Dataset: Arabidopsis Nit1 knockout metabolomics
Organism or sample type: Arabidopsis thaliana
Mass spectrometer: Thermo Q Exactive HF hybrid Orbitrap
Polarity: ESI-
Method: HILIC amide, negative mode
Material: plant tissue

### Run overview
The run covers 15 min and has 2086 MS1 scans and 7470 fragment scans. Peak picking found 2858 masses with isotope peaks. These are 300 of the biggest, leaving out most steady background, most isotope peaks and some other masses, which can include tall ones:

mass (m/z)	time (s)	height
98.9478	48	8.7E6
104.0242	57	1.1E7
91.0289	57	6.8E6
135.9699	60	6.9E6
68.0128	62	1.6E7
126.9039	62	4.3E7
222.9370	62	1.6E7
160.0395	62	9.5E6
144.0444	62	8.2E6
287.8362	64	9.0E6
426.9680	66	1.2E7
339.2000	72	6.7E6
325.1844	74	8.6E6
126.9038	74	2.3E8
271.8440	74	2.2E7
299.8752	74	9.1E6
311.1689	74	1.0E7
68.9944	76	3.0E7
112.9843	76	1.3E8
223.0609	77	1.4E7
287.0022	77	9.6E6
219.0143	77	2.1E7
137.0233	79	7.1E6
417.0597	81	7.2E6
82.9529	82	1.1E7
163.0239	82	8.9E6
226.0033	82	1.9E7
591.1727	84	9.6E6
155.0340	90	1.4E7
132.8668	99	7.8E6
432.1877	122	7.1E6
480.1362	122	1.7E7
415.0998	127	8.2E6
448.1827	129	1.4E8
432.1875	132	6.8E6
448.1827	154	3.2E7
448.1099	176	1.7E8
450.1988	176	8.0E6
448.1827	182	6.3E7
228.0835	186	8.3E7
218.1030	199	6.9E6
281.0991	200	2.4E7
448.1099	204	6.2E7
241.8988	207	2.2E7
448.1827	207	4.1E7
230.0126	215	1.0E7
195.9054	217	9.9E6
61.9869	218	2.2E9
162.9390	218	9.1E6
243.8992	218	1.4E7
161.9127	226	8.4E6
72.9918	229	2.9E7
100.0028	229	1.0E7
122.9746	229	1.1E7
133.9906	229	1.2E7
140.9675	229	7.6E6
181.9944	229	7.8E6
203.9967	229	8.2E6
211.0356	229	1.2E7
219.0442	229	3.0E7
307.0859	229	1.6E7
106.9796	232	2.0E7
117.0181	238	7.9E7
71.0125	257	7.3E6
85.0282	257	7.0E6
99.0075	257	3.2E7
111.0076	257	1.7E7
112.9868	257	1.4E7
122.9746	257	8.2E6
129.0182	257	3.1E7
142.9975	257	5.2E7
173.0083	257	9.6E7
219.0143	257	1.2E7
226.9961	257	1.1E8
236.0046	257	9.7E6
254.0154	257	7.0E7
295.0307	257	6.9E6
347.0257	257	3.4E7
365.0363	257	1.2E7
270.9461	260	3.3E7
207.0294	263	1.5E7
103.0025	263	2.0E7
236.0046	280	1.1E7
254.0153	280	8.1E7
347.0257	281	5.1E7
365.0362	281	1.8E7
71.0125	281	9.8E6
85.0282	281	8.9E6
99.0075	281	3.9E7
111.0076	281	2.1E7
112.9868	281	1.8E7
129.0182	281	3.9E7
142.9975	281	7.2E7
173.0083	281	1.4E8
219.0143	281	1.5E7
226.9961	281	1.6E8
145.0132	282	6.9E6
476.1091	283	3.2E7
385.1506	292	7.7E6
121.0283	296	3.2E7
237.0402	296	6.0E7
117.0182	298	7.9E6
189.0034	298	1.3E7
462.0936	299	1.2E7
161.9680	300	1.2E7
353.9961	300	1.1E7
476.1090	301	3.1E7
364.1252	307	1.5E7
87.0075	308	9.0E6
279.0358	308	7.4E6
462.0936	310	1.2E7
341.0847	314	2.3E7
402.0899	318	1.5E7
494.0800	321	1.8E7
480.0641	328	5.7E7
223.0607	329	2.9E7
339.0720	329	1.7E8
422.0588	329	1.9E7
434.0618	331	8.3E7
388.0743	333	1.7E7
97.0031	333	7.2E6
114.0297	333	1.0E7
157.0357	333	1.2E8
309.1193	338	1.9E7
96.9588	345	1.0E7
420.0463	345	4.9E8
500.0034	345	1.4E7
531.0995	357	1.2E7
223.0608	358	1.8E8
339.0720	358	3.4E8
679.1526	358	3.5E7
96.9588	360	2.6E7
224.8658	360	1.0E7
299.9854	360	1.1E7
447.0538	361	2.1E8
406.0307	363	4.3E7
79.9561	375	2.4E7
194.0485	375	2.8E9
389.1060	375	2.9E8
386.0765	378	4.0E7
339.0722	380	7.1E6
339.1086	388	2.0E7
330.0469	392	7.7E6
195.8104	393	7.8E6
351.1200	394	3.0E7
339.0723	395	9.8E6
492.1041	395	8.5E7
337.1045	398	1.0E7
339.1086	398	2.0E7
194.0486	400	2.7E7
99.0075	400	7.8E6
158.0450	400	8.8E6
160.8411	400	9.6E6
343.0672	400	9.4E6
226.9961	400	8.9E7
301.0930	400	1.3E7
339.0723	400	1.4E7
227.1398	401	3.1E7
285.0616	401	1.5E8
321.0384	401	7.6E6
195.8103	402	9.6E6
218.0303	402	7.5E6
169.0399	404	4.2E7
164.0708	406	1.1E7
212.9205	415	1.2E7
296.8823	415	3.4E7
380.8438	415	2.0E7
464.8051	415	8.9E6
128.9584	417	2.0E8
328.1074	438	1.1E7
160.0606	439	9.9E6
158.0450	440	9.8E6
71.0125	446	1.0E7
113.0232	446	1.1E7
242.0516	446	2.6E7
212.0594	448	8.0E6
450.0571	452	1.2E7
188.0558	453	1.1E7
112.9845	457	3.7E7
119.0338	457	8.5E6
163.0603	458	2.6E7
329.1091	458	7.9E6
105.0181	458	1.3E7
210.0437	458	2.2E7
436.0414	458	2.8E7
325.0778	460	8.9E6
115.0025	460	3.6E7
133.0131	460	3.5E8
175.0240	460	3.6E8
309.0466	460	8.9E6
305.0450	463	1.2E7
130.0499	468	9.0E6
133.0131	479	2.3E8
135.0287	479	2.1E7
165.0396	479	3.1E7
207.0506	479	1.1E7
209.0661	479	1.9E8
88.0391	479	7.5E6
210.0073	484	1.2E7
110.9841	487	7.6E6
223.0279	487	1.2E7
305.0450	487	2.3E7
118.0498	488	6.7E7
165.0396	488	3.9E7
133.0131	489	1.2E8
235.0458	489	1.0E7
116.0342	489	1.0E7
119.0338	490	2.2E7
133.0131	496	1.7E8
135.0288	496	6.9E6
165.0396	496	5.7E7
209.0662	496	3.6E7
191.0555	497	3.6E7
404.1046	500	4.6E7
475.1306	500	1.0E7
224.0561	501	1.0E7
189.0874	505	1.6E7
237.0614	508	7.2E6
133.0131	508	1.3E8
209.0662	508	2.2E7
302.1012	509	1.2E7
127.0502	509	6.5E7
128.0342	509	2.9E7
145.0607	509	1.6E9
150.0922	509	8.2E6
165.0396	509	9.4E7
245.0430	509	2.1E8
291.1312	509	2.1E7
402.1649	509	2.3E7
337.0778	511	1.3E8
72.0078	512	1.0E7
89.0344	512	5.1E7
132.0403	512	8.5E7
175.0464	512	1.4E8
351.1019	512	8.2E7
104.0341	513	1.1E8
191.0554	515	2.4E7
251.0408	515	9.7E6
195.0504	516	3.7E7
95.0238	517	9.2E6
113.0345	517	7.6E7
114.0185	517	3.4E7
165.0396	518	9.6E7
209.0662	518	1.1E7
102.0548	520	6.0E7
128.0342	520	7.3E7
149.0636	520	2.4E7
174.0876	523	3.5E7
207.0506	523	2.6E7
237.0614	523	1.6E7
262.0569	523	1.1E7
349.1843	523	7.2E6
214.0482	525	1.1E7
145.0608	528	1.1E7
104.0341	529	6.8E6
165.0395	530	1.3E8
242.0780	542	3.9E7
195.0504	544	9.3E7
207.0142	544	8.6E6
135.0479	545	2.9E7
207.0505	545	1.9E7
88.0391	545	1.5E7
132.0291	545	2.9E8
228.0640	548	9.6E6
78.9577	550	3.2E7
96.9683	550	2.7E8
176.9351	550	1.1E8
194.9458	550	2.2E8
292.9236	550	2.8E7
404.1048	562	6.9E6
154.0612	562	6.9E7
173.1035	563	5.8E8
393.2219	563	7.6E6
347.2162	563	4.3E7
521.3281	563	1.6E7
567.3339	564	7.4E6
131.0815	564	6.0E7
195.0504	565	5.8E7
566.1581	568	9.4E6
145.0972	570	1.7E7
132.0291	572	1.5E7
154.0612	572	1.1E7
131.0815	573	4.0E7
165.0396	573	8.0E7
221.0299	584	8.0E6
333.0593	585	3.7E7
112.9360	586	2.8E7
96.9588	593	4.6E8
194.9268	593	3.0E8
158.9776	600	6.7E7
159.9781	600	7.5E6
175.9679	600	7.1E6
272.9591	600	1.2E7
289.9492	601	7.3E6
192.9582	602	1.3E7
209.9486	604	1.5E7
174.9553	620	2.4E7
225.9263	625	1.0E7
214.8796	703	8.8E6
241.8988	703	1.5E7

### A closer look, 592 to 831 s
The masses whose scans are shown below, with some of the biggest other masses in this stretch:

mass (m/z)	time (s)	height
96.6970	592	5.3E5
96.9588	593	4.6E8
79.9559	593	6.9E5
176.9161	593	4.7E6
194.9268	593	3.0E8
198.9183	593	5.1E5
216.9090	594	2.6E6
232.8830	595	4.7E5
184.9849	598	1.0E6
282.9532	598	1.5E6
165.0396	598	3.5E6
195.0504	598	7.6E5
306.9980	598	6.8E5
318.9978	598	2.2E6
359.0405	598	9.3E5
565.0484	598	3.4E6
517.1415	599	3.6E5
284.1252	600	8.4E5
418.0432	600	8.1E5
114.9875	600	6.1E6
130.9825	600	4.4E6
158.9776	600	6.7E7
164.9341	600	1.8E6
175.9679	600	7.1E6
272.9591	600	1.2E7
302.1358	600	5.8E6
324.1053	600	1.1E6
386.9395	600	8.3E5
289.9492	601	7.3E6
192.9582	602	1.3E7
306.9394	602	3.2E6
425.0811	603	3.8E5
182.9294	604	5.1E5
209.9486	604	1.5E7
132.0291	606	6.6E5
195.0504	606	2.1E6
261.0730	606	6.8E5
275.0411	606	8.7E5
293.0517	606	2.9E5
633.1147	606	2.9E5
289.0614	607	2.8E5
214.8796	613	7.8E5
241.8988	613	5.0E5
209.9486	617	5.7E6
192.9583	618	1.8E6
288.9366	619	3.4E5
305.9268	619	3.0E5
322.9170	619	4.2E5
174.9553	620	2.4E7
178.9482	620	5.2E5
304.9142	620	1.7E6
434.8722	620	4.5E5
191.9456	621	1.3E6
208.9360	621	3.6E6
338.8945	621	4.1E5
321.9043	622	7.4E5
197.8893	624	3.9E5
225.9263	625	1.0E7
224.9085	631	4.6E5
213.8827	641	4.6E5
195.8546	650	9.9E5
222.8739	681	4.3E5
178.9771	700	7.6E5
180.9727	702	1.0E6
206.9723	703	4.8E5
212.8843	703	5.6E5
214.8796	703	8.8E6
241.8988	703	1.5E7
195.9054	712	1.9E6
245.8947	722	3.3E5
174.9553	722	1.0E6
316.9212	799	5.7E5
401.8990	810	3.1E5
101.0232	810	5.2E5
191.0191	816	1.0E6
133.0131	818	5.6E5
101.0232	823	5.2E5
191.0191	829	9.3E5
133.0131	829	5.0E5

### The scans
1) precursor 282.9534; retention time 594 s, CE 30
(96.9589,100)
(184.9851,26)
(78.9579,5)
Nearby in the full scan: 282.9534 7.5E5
Reads as inorganic or metal-containing ion.

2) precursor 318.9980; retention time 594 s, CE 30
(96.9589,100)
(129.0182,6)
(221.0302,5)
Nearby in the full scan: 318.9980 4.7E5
Likely formula C7H12O12S ([M-H]-, ion C7H11O12S-). Likely class: Organooxygen compounds.
Ranked candidates for C7H12O12S [M-H]-: O=C(O)C(O)C(O)C(O)C(OS(=O)(=O)O)C(O)C(=O)O (in silico), p=0.09; O=C(O)C(O)C(O)C(OS(=O)(=O)O)C(O)C(O)C(=O)O (in silico), p=0.06; not listed, p=0.85
Peak assignments: m/z 96.9589 HO4S-; m/z 129.0182 C5H5O4-

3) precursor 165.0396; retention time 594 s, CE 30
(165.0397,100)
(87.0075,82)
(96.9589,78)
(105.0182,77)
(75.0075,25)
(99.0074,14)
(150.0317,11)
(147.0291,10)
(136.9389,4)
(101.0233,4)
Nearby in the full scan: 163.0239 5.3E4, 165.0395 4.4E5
Ion formula probably C5H9O6-.
Peak assignments: m/z 75.0075 C2H3O3-; m/z 87.0075 C3H3O3-; m/z 99.0074 C4H3O3-; m/z 101.0233 C4H5O3-; m/z 105.0182 C3H5O4-; m/z 147.0291 C5H7O5-; m/z 165.0397 precursor

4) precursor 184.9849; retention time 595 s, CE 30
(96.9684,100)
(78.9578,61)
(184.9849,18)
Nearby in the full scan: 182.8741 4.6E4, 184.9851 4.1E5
[M-H]- of C3H7O7P; best candidate, uncertain: 3-phosphoglyceric acid, O=C(O)C(O)COP(=O)(O)O.
Ranked candidates for C3H7O7P [M-H]-: 3-phosphoglyceric acid, O=C(O)C(O)COP(=O)(O)O, p=0.59; 2-phosphoglyceric acid, O=C(O)C(CO)OP(=O)(O)O, p=0.22; phosphono 2,3-dihydroxypropanoate, O=C(OP(=O)(O)O)C(O)CO, p=0.03; not listed, p=0.16
Peak assignments: m/z 78.9578 O3P-; m/z 96.9684 H2O4P-; m/z 184.9849 precursor

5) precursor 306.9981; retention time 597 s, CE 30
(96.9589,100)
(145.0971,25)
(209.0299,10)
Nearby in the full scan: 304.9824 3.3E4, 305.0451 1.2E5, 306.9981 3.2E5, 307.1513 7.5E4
Reads as inorganic or metal-containing ion.

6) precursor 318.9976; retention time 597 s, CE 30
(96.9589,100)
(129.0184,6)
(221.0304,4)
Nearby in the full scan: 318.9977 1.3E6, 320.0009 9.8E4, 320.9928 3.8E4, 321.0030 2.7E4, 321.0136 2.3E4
Likely formula C7H12O12S ([M-H]-, ion C7H11O12S-). Likely class: Organooxygen compounds.
Ranked candidates for C7H12O12S [M-H]-: O=C(O)C(O)C(O)C(O)C(OS(=O)(=O)O)C(O)C(=O)O (in silico), p=0.09; O=C(O)C(O)C(O)C(OS(=O)(=O)O)C(O)C(O)C(=O)O (in silico), p=0.06; not listed, p=0.85
Peak assignments: m/z 96.9589 HO4S-; m/z 129.0184 C5H5O4-

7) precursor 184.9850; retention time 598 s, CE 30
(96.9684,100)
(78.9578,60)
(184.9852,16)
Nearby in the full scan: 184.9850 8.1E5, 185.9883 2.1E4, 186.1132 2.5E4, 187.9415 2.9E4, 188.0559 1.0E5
[M-H]- of C3H7O7P; best candidate, uncertain: 3-phosphoglyceric acid, O=C(O)C(O)COP(=O)(O)O.
Ranked candidates for C3H7O7P [M-H]-: 3-phosphoglyceric acid, O=C(O)C(O)COP(=O)(O)O, p=0.59; 2-phosphoglyceric acid, O=C(O)C(CO)OP(=O)(O)O, p=0.22; phosphono 2,3-dihydroxypropanoate, O=C(OP(=O)(O)O)C(O)CO, p=0.03; not listed, p=0.16
Peak assignments: m/z 78.9578 O3P-; m/z 96.9684 H2O4P-; m/z 184.9852 precursor

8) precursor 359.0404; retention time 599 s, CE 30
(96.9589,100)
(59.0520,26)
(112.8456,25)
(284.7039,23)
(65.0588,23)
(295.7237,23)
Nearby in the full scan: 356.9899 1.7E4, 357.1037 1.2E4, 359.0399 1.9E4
Reads as inorganic or metal-containing ion.

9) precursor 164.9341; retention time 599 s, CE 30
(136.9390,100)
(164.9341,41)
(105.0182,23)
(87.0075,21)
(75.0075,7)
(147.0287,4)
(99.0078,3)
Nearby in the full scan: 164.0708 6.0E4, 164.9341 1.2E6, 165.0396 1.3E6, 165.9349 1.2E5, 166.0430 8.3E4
Reads as inorganic or metal-containing ion. This scan alone may not settle the call. The spectrum may be mixed.

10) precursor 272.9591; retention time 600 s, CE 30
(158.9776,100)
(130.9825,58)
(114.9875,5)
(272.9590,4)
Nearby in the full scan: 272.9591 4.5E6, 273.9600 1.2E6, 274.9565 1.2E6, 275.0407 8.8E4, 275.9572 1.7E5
Reads as inorganic or metal-containing ion.

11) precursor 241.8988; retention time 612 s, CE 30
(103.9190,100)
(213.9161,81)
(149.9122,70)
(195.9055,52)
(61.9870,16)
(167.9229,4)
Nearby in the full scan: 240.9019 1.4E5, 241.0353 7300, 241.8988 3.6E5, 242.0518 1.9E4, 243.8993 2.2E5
Reads as inorganic or metal-containing ion.

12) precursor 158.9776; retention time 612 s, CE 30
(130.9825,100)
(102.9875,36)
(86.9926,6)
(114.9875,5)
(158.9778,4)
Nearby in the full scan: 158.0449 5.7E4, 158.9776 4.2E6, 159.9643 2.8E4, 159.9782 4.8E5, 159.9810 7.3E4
Reads as magnesium adduct ion (MgC3H3O6-).

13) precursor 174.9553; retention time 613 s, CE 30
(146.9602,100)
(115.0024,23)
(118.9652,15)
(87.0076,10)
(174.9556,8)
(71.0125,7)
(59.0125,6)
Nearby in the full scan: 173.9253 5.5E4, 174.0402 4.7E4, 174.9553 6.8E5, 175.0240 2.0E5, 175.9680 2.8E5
Reads as inorganic or metal-containing ion.

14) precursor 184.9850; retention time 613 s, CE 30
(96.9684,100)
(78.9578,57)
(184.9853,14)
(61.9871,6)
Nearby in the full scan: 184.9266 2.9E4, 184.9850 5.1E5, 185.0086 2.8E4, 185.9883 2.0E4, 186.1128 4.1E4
[M-H]- of C3H7O7P; best candidate, uncertain: 3-phosphoglyceric acid, O=C(O)C(O)COP(=O)(O)O.
Ranked candidates for C3H7O7P [M-H]-: 3-phosphoglyceric acid, O=C(O)C(O)COP(=O)(O)O, p=0.51; 2-phosphoglyceric acid, O=C(O)C(CO)OP(=O)(O)O, p=0.18; phosphono 2,3-dihydroxypropanoate, O=C(OP(=O)(O)O)C(O)CO, p=0.09; not listed, p=0.22
Peak assignments: m/z 78.9578 O3P-; m/z 96.9684 H2O4P-; m/z 184.9853 precursor

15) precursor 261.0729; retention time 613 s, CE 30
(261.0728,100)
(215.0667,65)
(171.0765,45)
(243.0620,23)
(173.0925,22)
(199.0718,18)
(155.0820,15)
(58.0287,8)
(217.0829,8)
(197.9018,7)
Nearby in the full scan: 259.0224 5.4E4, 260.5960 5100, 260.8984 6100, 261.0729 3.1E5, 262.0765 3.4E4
Neutral losses: CH2O2 to 215.0667. Fragments with one fitting formula: 58.0287 C2H4NO-. Formula candidates: C7H18O8P-, score 0.14.

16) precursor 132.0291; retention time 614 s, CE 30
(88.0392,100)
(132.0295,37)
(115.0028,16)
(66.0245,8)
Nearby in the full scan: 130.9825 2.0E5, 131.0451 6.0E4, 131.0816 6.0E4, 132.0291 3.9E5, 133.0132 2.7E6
Likely formula C4H7NO4 ([M-H]-, ion C4H6NO4-). This scan alone may not settle the call.
Ranked candidates for C4H7NO4 [M-H]-: Aspartic acid, NC(CC(=O)O)C(=O)O, p=0.38; Iminodiacetic acid, O=C(O)CNCC(=O)O, p=0.07; 2-hydroxypropanoylcarbamic acid, CC(O)C(=O)NC(=O)O, p=0.03; not listed, p=0.52
Peak assignments: m/z 88.0392 C3H6NO2-; m/z 115.0028 C4H3O4-; m/z 132.0295 precursor

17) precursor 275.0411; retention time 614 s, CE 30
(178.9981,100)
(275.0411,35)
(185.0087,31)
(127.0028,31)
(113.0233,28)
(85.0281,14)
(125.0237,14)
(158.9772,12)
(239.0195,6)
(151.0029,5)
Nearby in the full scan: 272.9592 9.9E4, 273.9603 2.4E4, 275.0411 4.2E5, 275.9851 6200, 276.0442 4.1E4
Ion formula probably C10H11O9-.
Peak assignments: m/z 85.0281 C4H5O2-; m/z 113.0233 C5H5O3-; m/z 125.0237 C6H5O3-; m/z 127.0028 C5H3O4-; m/z 185.0087 C7H5O6-; m/z 275.0411 precursor

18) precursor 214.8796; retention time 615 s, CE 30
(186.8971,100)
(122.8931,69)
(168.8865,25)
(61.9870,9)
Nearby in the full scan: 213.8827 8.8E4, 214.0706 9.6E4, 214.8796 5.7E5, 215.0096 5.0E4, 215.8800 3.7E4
Reads as inorganic or metal-containing ion.

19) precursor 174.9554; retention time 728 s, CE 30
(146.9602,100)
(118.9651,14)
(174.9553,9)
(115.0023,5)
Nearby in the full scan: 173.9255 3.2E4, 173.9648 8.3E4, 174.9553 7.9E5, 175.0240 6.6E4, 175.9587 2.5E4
Reads as inorganic or metal-containing ion.

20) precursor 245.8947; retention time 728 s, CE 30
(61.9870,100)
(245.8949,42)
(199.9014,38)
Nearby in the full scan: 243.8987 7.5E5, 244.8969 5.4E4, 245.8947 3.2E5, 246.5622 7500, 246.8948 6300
Reads as inorganic or metal-containing ion. This scan alone may not settle the call.

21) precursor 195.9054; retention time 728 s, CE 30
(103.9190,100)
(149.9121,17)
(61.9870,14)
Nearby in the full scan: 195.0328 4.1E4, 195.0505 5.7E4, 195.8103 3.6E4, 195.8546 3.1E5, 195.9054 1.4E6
Reads as inorganic or metal-containing ion.

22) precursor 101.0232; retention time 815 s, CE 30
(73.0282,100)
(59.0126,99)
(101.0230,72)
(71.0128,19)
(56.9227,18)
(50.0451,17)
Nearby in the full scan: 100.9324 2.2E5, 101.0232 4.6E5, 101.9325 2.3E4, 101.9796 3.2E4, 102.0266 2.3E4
Ion formula C4H5O3-; adduct and structure open.
Peak assignments: m/z 59.0126 C2H3O2-; m/z 71.0128 C3H3O2-; m/z 73.0282 C3H5O2-; m/z 101.0230 precursor

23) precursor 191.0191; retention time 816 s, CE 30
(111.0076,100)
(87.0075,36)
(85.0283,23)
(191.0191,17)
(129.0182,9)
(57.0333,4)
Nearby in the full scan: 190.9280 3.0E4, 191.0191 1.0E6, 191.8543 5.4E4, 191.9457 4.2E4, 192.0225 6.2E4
[M-H]- of Citric acid (C6H8O7); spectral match. O=C(O)CC(O)(CC(=O)O)C(=O)O. Belongs to Carboxylic acids and derivatives.
Peak assignments: m/z 57.0333 C3H5O-; m/z 85.0283 C4H5O2-; m/z 87.0075 C3H3O3-; m/z 111.0076 C5H3O3-; m/z 129.0182 C5H5O4-; m/z 191.0191 precursor

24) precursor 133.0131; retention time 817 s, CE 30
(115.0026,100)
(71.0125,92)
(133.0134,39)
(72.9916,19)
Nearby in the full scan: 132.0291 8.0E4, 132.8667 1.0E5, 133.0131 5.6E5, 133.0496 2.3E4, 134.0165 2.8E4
Ion formula C4H5O5-; adduct and structure open.
Peak assignments: m/z 71.0125 C3H3O2-; m/z 72.9916 C2HO3-; m/z 115.0026 C4H3O4-; m/z 133.0134 precursor

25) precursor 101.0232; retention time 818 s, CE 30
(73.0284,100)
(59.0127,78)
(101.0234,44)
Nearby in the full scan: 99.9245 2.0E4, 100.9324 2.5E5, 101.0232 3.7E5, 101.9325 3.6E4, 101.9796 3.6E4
Ion formula C4H5O3-; adduct and structure open.
Peak assignments: m/z 59.0127 C2H3O2-; m/z 73.0284 C3H5O2-; m/z 101.0234 precursor

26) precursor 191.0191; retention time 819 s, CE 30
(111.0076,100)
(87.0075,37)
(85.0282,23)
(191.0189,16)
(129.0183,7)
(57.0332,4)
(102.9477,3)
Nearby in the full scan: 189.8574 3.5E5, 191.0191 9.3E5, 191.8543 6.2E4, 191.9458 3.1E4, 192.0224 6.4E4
C6H8O7, seen as [M-H]-. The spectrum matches Citric acid, O=C(O)CC(O)(CC(=O)O)C(=O)O (MSI level 2). No standard was run, so an isomer is possible. Compound class: Organic acids and derivatives > Carboxylic acids and derivatives.
Peak assignments: m/z 57.0332 C3H5O-; m/z 85.0282 C4H5O2-; m/z 87.0075 C3H3O3-; m/z 111.0076 C5H3O3-; m/z 129.0183 C5H5O4-; m/z 191.0189 precursor

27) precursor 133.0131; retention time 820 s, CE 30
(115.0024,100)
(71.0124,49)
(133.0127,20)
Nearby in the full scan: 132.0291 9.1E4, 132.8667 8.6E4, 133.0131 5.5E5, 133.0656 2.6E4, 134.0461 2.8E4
Ion formula C4H5O5-; adduct and structure open.
Peak assignments: m/z 71.0124 C3H3O2-; m/z 115.0024 C4H3O4-; m/z 133.0127 precursor

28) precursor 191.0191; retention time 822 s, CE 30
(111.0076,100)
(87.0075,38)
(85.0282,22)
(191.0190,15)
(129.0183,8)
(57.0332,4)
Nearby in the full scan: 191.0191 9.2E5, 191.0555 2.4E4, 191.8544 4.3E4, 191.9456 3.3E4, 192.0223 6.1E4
Neutral formula C6H8O7 ([M-H]-); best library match Citric acid, SMILES OC(=O)C(O)(CC(=O)O)CC(=O)O. Stereochemistry is not determined. Belongs to Carboxylic acids and derivatives.
Peak assignments: m/z 57.0332 C3H5O-; m/z 85.0282 C4H5O2-; m/z 87.0075 C3H3O3-; m/z 111.0076 C5H3O3-; m/z 129.0183 C5H5O4-; m/z 191.0190 precursor

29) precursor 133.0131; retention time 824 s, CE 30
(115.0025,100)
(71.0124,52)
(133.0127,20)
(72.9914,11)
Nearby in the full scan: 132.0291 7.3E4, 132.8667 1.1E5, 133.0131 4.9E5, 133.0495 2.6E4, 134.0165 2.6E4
Ion formula C4H5O5-; adduct and structure open.
Peak assignments: m/z 71.0124 C3H3O2-; m/z 72.9914 C2HO3-; m/z 115.0025 C4H3O4-; m/z 133.0127 precursor

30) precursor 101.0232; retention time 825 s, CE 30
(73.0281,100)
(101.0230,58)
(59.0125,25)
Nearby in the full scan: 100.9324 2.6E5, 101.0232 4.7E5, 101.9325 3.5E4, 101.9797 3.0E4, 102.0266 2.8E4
Ion formula C4H5O3-; adduct and structure open.
Peak assignments: m/z 59.0125 C2H3O2-; m/z 73.0281 C3H5O2-; m/z 101.0230 precursor

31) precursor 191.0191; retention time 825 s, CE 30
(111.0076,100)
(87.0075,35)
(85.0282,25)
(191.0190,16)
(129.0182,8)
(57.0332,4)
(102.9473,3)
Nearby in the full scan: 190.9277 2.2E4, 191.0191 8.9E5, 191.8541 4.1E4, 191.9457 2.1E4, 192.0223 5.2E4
C6H8O7, seen as [M-H]-. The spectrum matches Citric acid, O=C(O)CC(O)(CC(=O)O)C(=O)O (MSI level 2). Class: Organic acids and derivatives / Carboxylic acids and derivatives.
Peak assignments: m/z 57.0332 C3H5O-; m/z 85.0282 C4H5O2-; m/z 87.0075 C3H3O3-; m/z 111.0076 C5H3O3-; m/z 129.0182 C5H5O4-; m/z 191.0190 precursor

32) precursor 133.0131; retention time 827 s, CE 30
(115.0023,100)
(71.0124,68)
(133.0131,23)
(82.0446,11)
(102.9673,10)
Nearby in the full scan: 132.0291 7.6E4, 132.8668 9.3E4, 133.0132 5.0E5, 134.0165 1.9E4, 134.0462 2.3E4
Ion formula C4H5O5-; adduct and structure open.
Peak assignments: m/z 71.0124 C3H3O2-; m/z 115.0023 C4H3O4-; m/z 133.0131 precursor

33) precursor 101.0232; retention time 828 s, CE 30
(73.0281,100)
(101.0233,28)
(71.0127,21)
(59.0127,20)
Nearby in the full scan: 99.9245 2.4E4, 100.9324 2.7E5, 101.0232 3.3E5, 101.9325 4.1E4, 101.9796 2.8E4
Ion formula C4H5O3-; adduct and structure open.
Peak assignments: m/z 59.0127 C2H3O2-; m/z 71.0127 C3H3O2-; m/z 73.0281 C3H5O2-; m/z 101.0233 precursor

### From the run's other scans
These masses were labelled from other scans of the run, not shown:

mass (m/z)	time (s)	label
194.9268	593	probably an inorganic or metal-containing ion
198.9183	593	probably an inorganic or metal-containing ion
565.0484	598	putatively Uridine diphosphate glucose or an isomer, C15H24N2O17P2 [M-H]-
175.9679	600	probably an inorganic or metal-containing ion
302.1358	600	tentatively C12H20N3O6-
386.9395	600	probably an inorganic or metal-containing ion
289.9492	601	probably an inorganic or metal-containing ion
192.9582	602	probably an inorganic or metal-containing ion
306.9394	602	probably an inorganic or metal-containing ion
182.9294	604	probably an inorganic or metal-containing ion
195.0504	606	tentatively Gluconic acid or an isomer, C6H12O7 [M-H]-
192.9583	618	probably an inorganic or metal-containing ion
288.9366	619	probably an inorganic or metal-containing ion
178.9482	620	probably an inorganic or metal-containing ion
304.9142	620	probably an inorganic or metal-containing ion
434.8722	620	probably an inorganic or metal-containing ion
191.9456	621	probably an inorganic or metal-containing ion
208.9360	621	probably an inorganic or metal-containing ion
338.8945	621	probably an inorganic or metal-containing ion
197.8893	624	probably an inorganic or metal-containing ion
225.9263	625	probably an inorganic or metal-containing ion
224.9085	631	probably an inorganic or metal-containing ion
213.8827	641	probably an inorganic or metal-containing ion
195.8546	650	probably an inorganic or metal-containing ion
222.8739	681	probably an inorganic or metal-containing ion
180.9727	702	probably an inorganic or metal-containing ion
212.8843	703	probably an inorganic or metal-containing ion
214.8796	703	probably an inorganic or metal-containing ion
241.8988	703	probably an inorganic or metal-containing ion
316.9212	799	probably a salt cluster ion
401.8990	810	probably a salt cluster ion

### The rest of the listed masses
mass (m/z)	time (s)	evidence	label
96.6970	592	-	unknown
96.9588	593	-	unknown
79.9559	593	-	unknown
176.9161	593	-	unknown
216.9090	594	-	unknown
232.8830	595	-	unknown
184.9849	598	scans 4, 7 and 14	tentatively 3-phosphoglyceric acid, C3H7O7P [M-H]-
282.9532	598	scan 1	probably an inorganic or metal-containing ion
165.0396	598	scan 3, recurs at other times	tentatively C5H9O6- (perhaps background, or a peak's tail)
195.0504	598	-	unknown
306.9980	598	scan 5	probably an inorganic or metal-containing ion
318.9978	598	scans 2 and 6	probably C7H12O12S [M-H]-
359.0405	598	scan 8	probably an inorganic or metal-containing ion
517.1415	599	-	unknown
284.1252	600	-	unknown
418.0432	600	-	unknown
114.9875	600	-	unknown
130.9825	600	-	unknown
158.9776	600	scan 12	probably a magnesium adduct ion
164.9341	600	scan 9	probably an inorganic or metal-containing ion
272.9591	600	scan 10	probably an inorganic or metal-containing ion
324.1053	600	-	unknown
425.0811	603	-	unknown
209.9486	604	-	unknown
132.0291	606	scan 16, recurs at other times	probably C4H7NO4 [M-H]- (perhaps background, or a peak's tail)
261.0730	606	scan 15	unknown
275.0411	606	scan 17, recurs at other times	tentatively C10H11O9- (perhaps background, or a peak's tail)
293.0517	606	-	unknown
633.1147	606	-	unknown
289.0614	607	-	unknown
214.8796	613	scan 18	probably an inorganic or metal-containing ion
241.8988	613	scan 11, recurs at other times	probably an inorganic or metal-containing ion (perhaps background, or a peak's tail)
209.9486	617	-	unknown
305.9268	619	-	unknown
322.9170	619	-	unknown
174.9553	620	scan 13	probably an inorganic or metal-containing ion
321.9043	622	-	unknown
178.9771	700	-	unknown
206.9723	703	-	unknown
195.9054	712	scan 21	probably an inorganic or metal-containing ion
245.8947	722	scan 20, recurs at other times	probably an inorganic or metal-containing ion (perhaps background, or a peak's tail)
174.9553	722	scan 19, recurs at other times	probably an inorganic or metal-containing ion (perhaps background, or a peak's tail)
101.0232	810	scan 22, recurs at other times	C4H5O3- (perhaps background, or a peak's tail)
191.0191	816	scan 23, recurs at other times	putatively Citric acid, C6H8O7 [M-H]- (perhaps background, or a peak's tail)
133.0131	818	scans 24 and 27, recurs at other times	C4H5O5- (perhaps background, or a peak's tail)
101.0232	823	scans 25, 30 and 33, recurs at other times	C4H5O3- (perhaps background, or a peak's tail)
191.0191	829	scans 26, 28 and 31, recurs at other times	putatively Citric acid, C6H8O7 [M-H]- (perhaps background, or a peak's tail)
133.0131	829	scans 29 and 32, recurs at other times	C4H5O5- (perhaps background, or a peak's tail)